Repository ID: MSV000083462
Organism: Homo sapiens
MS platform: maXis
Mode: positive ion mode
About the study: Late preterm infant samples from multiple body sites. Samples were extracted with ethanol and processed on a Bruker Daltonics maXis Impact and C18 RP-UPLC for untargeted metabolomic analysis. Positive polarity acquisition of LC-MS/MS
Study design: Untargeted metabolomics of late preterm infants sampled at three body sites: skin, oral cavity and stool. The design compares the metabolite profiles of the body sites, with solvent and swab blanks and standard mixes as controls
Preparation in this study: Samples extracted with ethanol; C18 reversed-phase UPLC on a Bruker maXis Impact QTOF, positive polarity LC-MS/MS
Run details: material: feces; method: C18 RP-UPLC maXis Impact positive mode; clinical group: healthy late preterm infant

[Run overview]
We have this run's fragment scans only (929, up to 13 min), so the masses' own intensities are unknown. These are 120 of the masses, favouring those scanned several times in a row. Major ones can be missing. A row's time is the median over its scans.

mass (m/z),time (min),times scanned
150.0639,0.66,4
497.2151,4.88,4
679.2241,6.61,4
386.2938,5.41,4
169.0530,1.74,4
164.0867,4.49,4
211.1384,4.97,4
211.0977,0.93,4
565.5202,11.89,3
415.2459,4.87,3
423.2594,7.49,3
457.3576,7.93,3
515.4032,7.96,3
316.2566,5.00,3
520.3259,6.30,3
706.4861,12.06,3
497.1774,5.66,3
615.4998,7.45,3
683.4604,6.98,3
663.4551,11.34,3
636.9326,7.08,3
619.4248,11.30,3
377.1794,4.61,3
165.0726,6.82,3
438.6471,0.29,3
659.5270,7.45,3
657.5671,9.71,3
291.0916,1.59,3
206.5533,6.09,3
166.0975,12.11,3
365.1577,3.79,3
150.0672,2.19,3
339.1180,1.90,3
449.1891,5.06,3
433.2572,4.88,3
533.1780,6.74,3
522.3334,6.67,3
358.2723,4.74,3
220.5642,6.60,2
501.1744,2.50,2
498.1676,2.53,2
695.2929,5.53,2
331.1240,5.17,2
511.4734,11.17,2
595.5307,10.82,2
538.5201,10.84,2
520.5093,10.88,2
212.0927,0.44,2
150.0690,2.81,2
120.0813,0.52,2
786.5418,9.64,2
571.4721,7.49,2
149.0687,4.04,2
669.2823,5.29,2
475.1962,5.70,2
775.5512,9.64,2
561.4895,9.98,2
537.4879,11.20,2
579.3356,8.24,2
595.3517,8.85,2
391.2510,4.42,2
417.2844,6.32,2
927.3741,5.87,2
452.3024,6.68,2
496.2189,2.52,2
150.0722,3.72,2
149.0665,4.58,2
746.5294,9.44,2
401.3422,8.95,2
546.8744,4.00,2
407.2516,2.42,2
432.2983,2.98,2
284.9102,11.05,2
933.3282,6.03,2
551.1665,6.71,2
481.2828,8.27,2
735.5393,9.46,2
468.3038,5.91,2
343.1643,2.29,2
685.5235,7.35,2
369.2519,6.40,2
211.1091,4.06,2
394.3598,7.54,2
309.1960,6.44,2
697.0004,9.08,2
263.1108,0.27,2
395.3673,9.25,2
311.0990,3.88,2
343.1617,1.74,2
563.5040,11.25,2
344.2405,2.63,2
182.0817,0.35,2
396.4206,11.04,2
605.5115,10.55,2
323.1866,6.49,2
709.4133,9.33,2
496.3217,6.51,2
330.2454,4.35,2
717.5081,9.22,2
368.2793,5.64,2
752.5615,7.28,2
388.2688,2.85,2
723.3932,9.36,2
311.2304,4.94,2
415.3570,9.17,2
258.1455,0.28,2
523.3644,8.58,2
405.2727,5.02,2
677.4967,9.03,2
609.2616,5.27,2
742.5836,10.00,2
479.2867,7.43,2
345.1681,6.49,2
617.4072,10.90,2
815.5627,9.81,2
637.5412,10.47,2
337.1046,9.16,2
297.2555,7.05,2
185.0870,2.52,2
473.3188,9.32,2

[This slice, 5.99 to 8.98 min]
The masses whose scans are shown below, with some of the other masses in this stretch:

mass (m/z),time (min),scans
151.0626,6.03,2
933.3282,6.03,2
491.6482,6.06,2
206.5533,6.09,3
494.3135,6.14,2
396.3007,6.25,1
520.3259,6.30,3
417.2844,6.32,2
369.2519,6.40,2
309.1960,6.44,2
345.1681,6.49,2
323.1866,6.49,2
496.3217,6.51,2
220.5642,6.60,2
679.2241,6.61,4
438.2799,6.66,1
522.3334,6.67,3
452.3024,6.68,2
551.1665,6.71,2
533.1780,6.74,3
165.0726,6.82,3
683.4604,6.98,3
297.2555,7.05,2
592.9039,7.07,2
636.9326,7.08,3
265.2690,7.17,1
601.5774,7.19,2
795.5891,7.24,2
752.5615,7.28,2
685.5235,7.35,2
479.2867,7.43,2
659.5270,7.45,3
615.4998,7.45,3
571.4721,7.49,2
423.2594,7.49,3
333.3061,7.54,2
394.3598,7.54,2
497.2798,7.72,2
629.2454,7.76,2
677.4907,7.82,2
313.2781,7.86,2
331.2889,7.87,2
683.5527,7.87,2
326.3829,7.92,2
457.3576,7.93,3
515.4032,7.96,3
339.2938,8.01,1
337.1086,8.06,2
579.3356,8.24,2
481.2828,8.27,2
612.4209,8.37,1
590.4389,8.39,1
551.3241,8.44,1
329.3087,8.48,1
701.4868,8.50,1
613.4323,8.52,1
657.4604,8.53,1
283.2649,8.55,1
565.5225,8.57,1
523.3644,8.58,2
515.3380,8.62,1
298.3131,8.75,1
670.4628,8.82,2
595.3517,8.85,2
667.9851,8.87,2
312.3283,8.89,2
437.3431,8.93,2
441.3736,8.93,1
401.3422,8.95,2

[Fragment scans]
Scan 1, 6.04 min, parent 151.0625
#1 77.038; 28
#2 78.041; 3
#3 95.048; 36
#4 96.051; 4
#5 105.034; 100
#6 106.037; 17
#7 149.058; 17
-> C6H7N4O+; most likely C6H6N4O as [M+H]+. No structure assigned.

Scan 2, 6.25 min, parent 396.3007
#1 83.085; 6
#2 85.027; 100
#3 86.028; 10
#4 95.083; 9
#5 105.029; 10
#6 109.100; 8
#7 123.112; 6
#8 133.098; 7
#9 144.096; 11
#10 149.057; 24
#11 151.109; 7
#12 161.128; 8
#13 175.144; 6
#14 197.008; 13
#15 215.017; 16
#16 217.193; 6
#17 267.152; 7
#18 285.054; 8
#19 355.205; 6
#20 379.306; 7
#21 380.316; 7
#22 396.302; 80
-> By mass alone: 83.085 C6H11+.

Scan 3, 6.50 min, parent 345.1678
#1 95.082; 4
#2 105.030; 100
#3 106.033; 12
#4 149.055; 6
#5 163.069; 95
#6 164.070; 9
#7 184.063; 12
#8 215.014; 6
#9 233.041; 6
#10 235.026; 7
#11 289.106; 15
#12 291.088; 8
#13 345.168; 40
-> Precursor loses C4H8 to 289.106.

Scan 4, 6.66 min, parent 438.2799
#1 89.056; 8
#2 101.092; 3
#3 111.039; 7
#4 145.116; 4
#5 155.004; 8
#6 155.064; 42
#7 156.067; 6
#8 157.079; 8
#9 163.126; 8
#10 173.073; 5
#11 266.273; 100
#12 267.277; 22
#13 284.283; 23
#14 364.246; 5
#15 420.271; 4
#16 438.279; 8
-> Ranked ion formulas (unconfirmed): C23H40N3O3S+, score 0.24.

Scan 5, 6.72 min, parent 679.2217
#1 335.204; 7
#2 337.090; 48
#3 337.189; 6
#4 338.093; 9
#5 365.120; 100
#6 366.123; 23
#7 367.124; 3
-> Ranked ion formulas (unconfirmed): C27H39N2O18+, score 0.11.

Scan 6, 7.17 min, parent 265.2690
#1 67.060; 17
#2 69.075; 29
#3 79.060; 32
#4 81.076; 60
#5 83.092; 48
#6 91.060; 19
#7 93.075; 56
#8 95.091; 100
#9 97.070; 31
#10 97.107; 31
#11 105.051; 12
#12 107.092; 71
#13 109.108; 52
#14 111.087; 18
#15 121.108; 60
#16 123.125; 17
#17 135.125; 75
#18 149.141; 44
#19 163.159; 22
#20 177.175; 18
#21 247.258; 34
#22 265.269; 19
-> Precursor loses H2O to 247.258.

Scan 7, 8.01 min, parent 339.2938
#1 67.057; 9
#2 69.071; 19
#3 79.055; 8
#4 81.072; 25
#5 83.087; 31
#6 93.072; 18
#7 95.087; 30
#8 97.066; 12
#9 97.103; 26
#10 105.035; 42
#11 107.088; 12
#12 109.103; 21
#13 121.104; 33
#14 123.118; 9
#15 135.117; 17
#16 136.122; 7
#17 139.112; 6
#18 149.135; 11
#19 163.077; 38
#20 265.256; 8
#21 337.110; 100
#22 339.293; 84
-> By mass alone: 135.117 C10H15+, 123.118 C9H15+, 97.066 C6H9O+, 95.087 C7H11+, 79.055 C6H7+, 69.071 C5H9+.

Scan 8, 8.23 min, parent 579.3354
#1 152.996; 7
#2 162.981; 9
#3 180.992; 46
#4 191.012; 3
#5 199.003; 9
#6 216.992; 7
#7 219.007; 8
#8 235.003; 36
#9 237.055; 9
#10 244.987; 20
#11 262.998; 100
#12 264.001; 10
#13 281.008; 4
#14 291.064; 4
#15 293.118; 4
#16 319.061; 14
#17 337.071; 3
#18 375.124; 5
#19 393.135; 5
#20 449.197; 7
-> Best ion formula, uncertain: C28H52O10P+. A better scan would help confirm this.

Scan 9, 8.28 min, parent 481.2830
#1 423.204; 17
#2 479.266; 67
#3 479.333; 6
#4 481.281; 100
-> Best ion formula, uncertain: C32H37N2O2+. A better scan would help confirm this.

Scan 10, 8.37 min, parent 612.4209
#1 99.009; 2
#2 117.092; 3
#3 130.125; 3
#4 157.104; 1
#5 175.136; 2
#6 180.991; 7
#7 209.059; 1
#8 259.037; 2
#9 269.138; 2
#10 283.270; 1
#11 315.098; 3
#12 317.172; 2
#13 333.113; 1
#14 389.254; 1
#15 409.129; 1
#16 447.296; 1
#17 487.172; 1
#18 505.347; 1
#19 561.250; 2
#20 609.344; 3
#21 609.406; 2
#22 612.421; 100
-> By mass alone: 117.092 C6H13O2+, 99.009 C4H3O3+.

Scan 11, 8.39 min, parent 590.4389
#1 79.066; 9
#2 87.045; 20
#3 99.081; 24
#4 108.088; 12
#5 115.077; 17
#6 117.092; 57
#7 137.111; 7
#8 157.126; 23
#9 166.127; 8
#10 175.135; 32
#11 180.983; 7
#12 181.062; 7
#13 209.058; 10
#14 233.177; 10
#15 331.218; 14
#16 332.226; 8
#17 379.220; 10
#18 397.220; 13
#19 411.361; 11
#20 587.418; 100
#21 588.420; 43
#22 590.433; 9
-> By mass alone: 117.092 C6H13O2+, 115.077 C6H11O2+, 87.045 C4H7O2+.

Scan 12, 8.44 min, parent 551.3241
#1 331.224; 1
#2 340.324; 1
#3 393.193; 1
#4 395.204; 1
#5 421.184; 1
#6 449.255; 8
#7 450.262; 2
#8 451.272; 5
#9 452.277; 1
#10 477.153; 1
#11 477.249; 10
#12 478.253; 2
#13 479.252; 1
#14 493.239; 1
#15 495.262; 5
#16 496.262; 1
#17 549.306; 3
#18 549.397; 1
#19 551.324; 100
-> Best ion formula, uncertain: C33H44FN2O4+. A better scan would help confirm this.
Annotated peaks: 551.324 C33H44FN2O4+ precursor; 495.262 C29H36FN2O4+; 421.184 C26H26FO4+; 395.204 C25H28FO3+
Possible structures for C33H43FN2O4 [M+H]+ (probability): 27% Cc1nc2c(cc(C3CCC(C)(C)CC3)n2C)c(-c2cc(F)c3c(c2C)CCCO3)c1C(OC(C)(C)C)C(=O)O; 73% not listed

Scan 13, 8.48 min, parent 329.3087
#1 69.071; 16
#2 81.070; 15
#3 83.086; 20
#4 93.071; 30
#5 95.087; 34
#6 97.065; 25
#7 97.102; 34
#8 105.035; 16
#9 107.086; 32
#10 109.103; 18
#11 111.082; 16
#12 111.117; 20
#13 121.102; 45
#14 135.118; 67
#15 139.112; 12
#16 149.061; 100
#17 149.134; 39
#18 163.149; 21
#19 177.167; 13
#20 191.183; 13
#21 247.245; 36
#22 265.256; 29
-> Best ion formula, uncertain: C20H41O3+.
Annotated peaks: 163.149 C12H19+; 149.134 C11H17+; 139.112 C9H15O+; 121.102 C9H13+; 111.117 C8H15+; 109.103 C8H13+; 107.086 C8H11+; 97.102 C7H13+; 97.065 C6H9O+; 95.087 C7H11+; 93.071 C7H9+; 83.086 C6H11+; 81.070 C6H9+; 69.071 C5H9+

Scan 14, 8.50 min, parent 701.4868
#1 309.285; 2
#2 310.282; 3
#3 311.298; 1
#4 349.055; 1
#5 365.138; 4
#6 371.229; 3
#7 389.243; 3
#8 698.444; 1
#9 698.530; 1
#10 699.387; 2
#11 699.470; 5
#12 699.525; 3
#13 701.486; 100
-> Best ion formula, uncertain: C36H70NaO11+. A better scan would help confirm this.

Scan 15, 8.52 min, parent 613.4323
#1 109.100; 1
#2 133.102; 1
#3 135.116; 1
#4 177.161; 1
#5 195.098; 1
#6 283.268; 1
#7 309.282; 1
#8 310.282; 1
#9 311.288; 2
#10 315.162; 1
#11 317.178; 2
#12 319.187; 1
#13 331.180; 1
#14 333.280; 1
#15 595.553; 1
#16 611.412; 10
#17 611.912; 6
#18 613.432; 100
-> Best ion formula, uncertain: C32H62NaO9+. Another ion of the same compound would help confirm this.

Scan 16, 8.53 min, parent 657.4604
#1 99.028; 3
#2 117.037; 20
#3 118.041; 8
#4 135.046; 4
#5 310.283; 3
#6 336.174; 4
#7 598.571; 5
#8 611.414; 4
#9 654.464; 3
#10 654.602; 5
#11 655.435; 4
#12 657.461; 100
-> Best ion formula, uncertain: C34H66NaO10+. A better scan would help confirm this.

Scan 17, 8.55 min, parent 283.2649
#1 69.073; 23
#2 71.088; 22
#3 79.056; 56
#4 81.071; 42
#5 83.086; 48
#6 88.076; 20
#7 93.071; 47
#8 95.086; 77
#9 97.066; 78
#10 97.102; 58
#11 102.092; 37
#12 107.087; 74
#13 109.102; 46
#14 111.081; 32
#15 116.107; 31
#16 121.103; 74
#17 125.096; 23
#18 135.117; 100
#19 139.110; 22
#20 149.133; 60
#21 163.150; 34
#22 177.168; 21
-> C18H35O2+; most likely C18H34O2 as [M+H]+. No structure assigned.
Annotated peaks: 149.133 C11H17+; 135.117 C10H15+; 125.096 C8H13O+; 111.081 C7H11O+; 109.102 C8H13+; 107.087 C8H11+; 97.102 C7H13+; 97.066 C6H9O+; 95.086 C7H11+; 93.071 C7H9+; 83.086 C6H11+; 81.071 C6H9+; 79.056 C6H7+

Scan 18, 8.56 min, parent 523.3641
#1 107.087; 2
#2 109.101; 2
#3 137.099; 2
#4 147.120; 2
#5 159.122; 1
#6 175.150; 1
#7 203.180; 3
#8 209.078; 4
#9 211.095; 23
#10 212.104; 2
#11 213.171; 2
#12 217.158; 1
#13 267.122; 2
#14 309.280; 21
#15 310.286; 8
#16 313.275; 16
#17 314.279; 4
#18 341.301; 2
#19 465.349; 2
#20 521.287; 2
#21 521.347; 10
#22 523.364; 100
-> Best ion formula, uncertain: C28H52NaO7+.
Annotated peaks: 523.364 C28H52NaO7+ precursor; 313.275 C19H37O3+; 309.280 C20H37O2+; 209.078 C9H14NaO4+; 203.180 C15H23+; 109.101 C8H13+

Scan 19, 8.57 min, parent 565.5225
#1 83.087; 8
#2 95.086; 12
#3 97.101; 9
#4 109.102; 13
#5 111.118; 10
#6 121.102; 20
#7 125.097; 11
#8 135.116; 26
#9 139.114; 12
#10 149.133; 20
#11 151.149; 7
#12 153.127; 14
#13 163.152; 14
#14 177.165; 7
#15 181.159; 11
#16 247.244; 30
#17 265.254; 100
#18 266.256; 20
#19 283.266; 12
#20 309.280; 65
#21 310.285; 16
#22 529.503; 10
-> Appears at about the same time as scan 17, and the two masses fit one molecule, C18H34O2, as [M+H]+ there and [2M+H]+ here. That would make the ion C36H69O4+.
Annotated peaks: 529.503 C36H65O2+; 309.280 C20H37O2+; 283.266 C18H35O2+; 265.254 C18H33O+; 247.244 C18H31+; 181.159 C12H21O+; 177.165 C13H21+; 153.127 C10H17O+; 151.149 C11H19+; 149.133 C11H17+; 135.116 C10H15+; 125.097 C8H13O+; 121.102 C9H13+; 111.118 C8H15+; 109.102 C8H13+; 97.101 C7H13+; 95.086 C7H11+; 83.087 C6H11+

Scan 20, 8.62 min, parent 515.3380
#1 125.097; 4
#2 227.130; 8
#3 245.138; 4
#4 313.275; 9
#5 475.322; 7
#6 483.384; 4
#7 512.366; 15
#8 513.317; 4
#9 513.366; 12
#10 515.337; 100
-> Best ion formula, uncertain: C29H48NaO6+. Another ion of the same compound would help confirm this.

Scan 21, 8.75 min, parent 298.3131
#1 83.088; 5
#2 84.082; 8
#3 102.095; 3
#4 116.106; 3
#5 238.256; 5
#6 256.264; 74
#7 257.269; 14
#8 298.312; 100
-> C19H40NO+; most likely C19H39NO as [M+H]+. No structure assigned.
Annotated peaks: 298.312 C19H40NO+ precursor; 256.264 C16H34NO+; 116.106 C6H14NO+; 84.082 C5H10N+

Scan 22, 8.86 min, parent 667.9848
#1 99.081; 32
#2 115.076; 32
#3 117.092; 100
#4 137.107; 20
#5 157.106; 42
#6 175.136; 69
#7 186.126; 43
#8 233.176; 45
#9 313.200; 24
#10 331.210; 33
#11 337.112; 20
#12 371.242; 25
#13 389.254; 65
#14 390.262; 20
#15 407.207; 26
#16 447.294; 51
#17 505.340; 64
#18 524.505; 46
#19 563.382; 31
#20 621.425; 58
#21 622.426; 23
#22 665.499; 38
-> By mass alone: 117.092 C6H13O2+, 115.076 C6H11O2+.

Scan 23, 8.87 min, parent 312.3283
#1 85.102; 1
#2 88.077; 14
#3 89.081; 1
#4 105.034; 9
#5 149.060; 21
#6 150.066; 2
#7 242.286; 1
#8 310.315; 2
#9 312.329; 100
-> Composition C20H42NO+; not identified further. A better scan would help confirm this.

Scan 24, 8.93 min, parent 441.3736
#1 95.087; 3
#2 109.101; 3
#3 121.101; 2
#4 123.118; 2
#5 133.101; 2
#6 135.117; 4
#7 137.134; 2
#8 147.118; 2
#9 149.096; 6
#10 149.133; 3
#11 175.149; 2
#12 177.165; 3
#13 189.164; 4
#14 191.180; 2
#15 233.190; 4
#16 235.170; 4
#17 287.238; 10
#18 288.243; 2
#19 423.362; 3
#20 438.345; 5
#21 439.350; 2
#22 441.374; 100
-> C30H49O2+; most likely C30H48O2 as [M+H]+. No structure assigned. A better scan would help confirm this.
Annotated peaks: 441.374 C30H49O2+ precursor; 423.362 C30H47O+; 287.238 C20H31O+; 235.170 C15H23O2+; 233.190 C16H25O+; 191.180 C14H23+; 189.164 C14H21+; 177.165 C13H21+; 175.149 C13H19+; 149.133 C11H17+; 149.096 C10H13O+; 147.118 C11H15+; 137.134 C10H17+; 135.117 C10H15+; 133.101 C10H13+; 123.118 C9H15+; 121.101 C9H13+; 109.101 C8H13+; 95.087 C7H11+
Possible structures for C30H48O2 [M+H]+ (probability): 12% 11-oxo-alpha-amyrin, CC1CCC2(C)CCC3(C)C(=CC(=O)C4C5(C)CCC(O)C(C)(C)C5CCC43C)C2C1C; 10% 11-oxo-beta-amyrin, CC1(C)CCC2(C)CCC3(C)C(=CC(=O)C4C5(C)CCC(O)C(C)(C)C5CCC43C)C2C1; 78% not listed

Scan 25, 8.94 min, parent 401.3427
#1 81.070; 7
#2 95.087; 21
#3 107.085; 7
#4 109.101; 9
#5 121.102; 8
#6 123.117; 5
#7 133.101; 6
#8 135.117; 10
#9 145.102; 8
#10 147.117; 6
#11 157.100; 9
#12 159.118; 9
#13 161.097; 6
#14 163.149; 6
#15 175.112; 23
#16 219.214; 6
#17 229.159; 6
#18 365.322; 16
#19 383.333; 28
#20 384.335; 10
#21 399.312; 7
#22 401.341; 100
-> C27H45O2+; most likely C27H44O2 as [M+H]+. No structure assigned.
Annotated peaks: 401.341 C27H45O2+ precursor; 383.333 C27H43O+; 365.322 C27H41+; 229.159 C16H21O+; 175.112 C12H15O+; 163.149 C12H19+; 161.097 C11H13O+; 159.118 C12H15+; 147.117 C11H15+; 145.102 C11H13+; 135.117 C10H15+; 133.101 C10H13+; 123.117 C9H15+; 121.102 C9H13+; 109.101 C8H13+; 107.085 C8H11+; 81.070 C6H9+
Possible structures for C27H44O2 [M+H]+ (probability): 48% 7-Oxocholesterol, CC(C)CCCC(C)C1CCC2C3C(=O)C=C4CC(O)CCC4(C)C3CCC12C; 15% 5.alpha.Cholest-7-ene-3.beta.ol-6-one, CC(C)CCCC(C)C1CCC2C3=CC(=O)C4CC(O)CCC4(C)C3CCC21C; 8% alfacalcidol, C=C1C(=CC=C2CCCC3(C)C2CCC3C(C)CCCC(C)C)CC(O)CC1O; 6% CCCCCCCCC1CCC2C3C(=O)C=C4CC(O)CCC4(C)C3CCC12C; 5% CC(C)CCCC(C)C1CCC2C3CC(=O)C4C(=O)CCCC4(C)C3CCC12C; 18% not listed

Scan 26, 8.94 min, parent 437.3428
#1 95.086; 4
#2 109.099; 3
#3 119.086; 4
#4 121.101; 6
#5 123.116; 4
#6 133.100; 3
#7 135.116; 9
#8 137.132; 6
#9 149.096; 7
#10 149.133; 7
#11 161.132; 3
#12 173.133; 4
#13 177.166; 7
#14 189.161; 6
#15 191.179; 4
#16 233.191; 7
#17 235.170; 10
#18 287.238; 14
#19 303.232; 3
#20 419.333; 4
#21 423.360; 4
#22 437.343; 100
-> Composition C30H45O2+; not identified further.
Annotated peaks: 437.343 C30H45O2+ precursor; 419.333 C30H43O+; 303.232 C20H31O2+; 287.238 C20H31O+; 235.170 C15H23O2+; 233.191 C16H25O+; 191.179 C14H23+; 173.133 C13H17+; 161.132 C12H17+; 149.133 C11H17+; 149.096 C10H13O+; 137.132 C10H17+; 135.116 C10H15+; 133.100 C10H13+; 123.116 C9H15+; 121.101 C9H13+; 119.086 C9H11+; 95.086 C7H11+
Possible structures for C30H44O2 [M+H]+ (probability): 7% CC1CCC2(C)CCC3(C)C(=CC(=O)C4C5(C)C=CC(=O)C(C)(C)C5CCC43C)C2C1C (in silico); 4% CC1(C)CCC2(C)CCC3(C)C(=CC(=O)C4C5(C)C=CC(=O)C(C)(C)C5CCC43C)C2C1 (in silico); 89% not listed

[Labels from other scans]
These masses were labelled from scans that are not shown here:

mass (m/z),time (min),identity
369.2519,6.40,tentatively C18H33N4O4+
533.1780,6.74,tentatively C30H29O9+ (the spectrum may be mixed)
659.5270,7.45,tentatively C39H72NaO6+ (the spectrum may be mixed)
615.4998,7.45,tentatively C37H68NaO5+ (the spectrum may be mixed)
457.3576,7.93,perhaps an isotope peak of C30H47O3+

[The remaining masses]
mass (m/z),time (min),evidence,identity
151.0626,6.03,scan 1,probably C6H6N4O [M+H]+
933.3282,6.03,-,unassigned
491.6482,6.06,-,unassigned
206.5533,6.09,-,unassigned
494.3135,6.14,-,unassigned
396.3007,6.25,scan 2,unassigned
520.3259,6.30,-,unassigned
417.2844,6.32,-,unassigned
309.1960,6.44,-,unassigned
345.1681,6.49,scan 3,unassigned
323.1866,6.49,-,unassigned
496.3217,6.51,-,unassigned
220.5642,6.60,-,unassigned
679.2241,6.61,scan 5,unassigned
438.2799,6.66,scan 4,unassigned
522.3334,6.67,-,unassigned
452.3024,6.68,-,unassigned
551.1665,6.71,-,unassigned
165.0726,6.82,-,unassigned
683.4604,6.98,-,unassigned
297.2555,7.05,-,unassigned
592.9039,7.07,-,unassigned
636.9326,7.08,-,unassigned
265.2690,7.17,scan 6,unassigned
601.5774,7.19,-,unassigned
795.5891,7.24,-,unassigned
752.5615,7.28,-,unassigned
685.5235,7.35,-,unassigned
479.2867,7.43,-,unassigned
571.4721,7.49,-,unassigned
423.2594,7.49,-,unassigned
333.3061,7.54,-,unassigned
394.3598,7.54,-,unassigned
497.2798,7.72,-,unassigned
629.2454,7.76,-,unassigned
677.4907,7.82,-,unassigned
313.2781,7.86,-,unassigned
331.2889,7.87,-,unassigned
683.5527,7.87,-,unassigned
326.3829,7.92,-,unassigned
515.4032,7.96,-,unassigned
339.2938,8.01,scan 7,unassigned
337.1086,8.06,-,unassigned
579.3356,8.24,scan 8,tentatively C28H52O10P+
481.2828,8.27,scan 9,tentatively C32H37N2O2+
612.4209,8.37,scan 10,unassigned
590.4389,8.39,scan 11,unassigned
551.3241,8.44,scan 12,tentatively C33H44FN2O4+
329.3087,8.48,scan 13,tentatively C20H41O3+
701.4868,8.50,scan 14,tentatively C36H70NaO11+
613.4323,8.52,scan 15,tentatively C32H62NaO9+
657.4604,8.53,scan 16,tentatively C34H66NaO10+
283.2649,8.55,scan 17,probably C18H34O2 [M+H]+
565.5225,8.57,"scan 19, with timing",probably [2M+H]+ of the molecule that gives 283.2649 (C18H34O2)
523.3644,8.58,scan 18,tentatively C28H52NaO7+
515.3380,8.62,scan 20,tentatively C29H48NaO6+
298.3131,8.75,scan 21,probably C19H39NO [M+H]+
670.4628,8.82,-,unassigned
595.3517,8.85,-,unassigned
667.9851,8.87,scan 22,unassigned
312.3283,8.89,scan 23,probably C20H42NO+
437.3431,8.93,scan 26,C30H45O2+
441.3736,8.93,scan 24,probably C30H48O2 [M+H]+
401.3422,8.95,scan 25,probably C27H44O2 [M+H]+

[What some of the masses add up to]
- At 8.55 min, 2 masses probably come from one molecule, C18H34O2: 283.2649 [M+H]+ and 565.5225 [2M+H]+.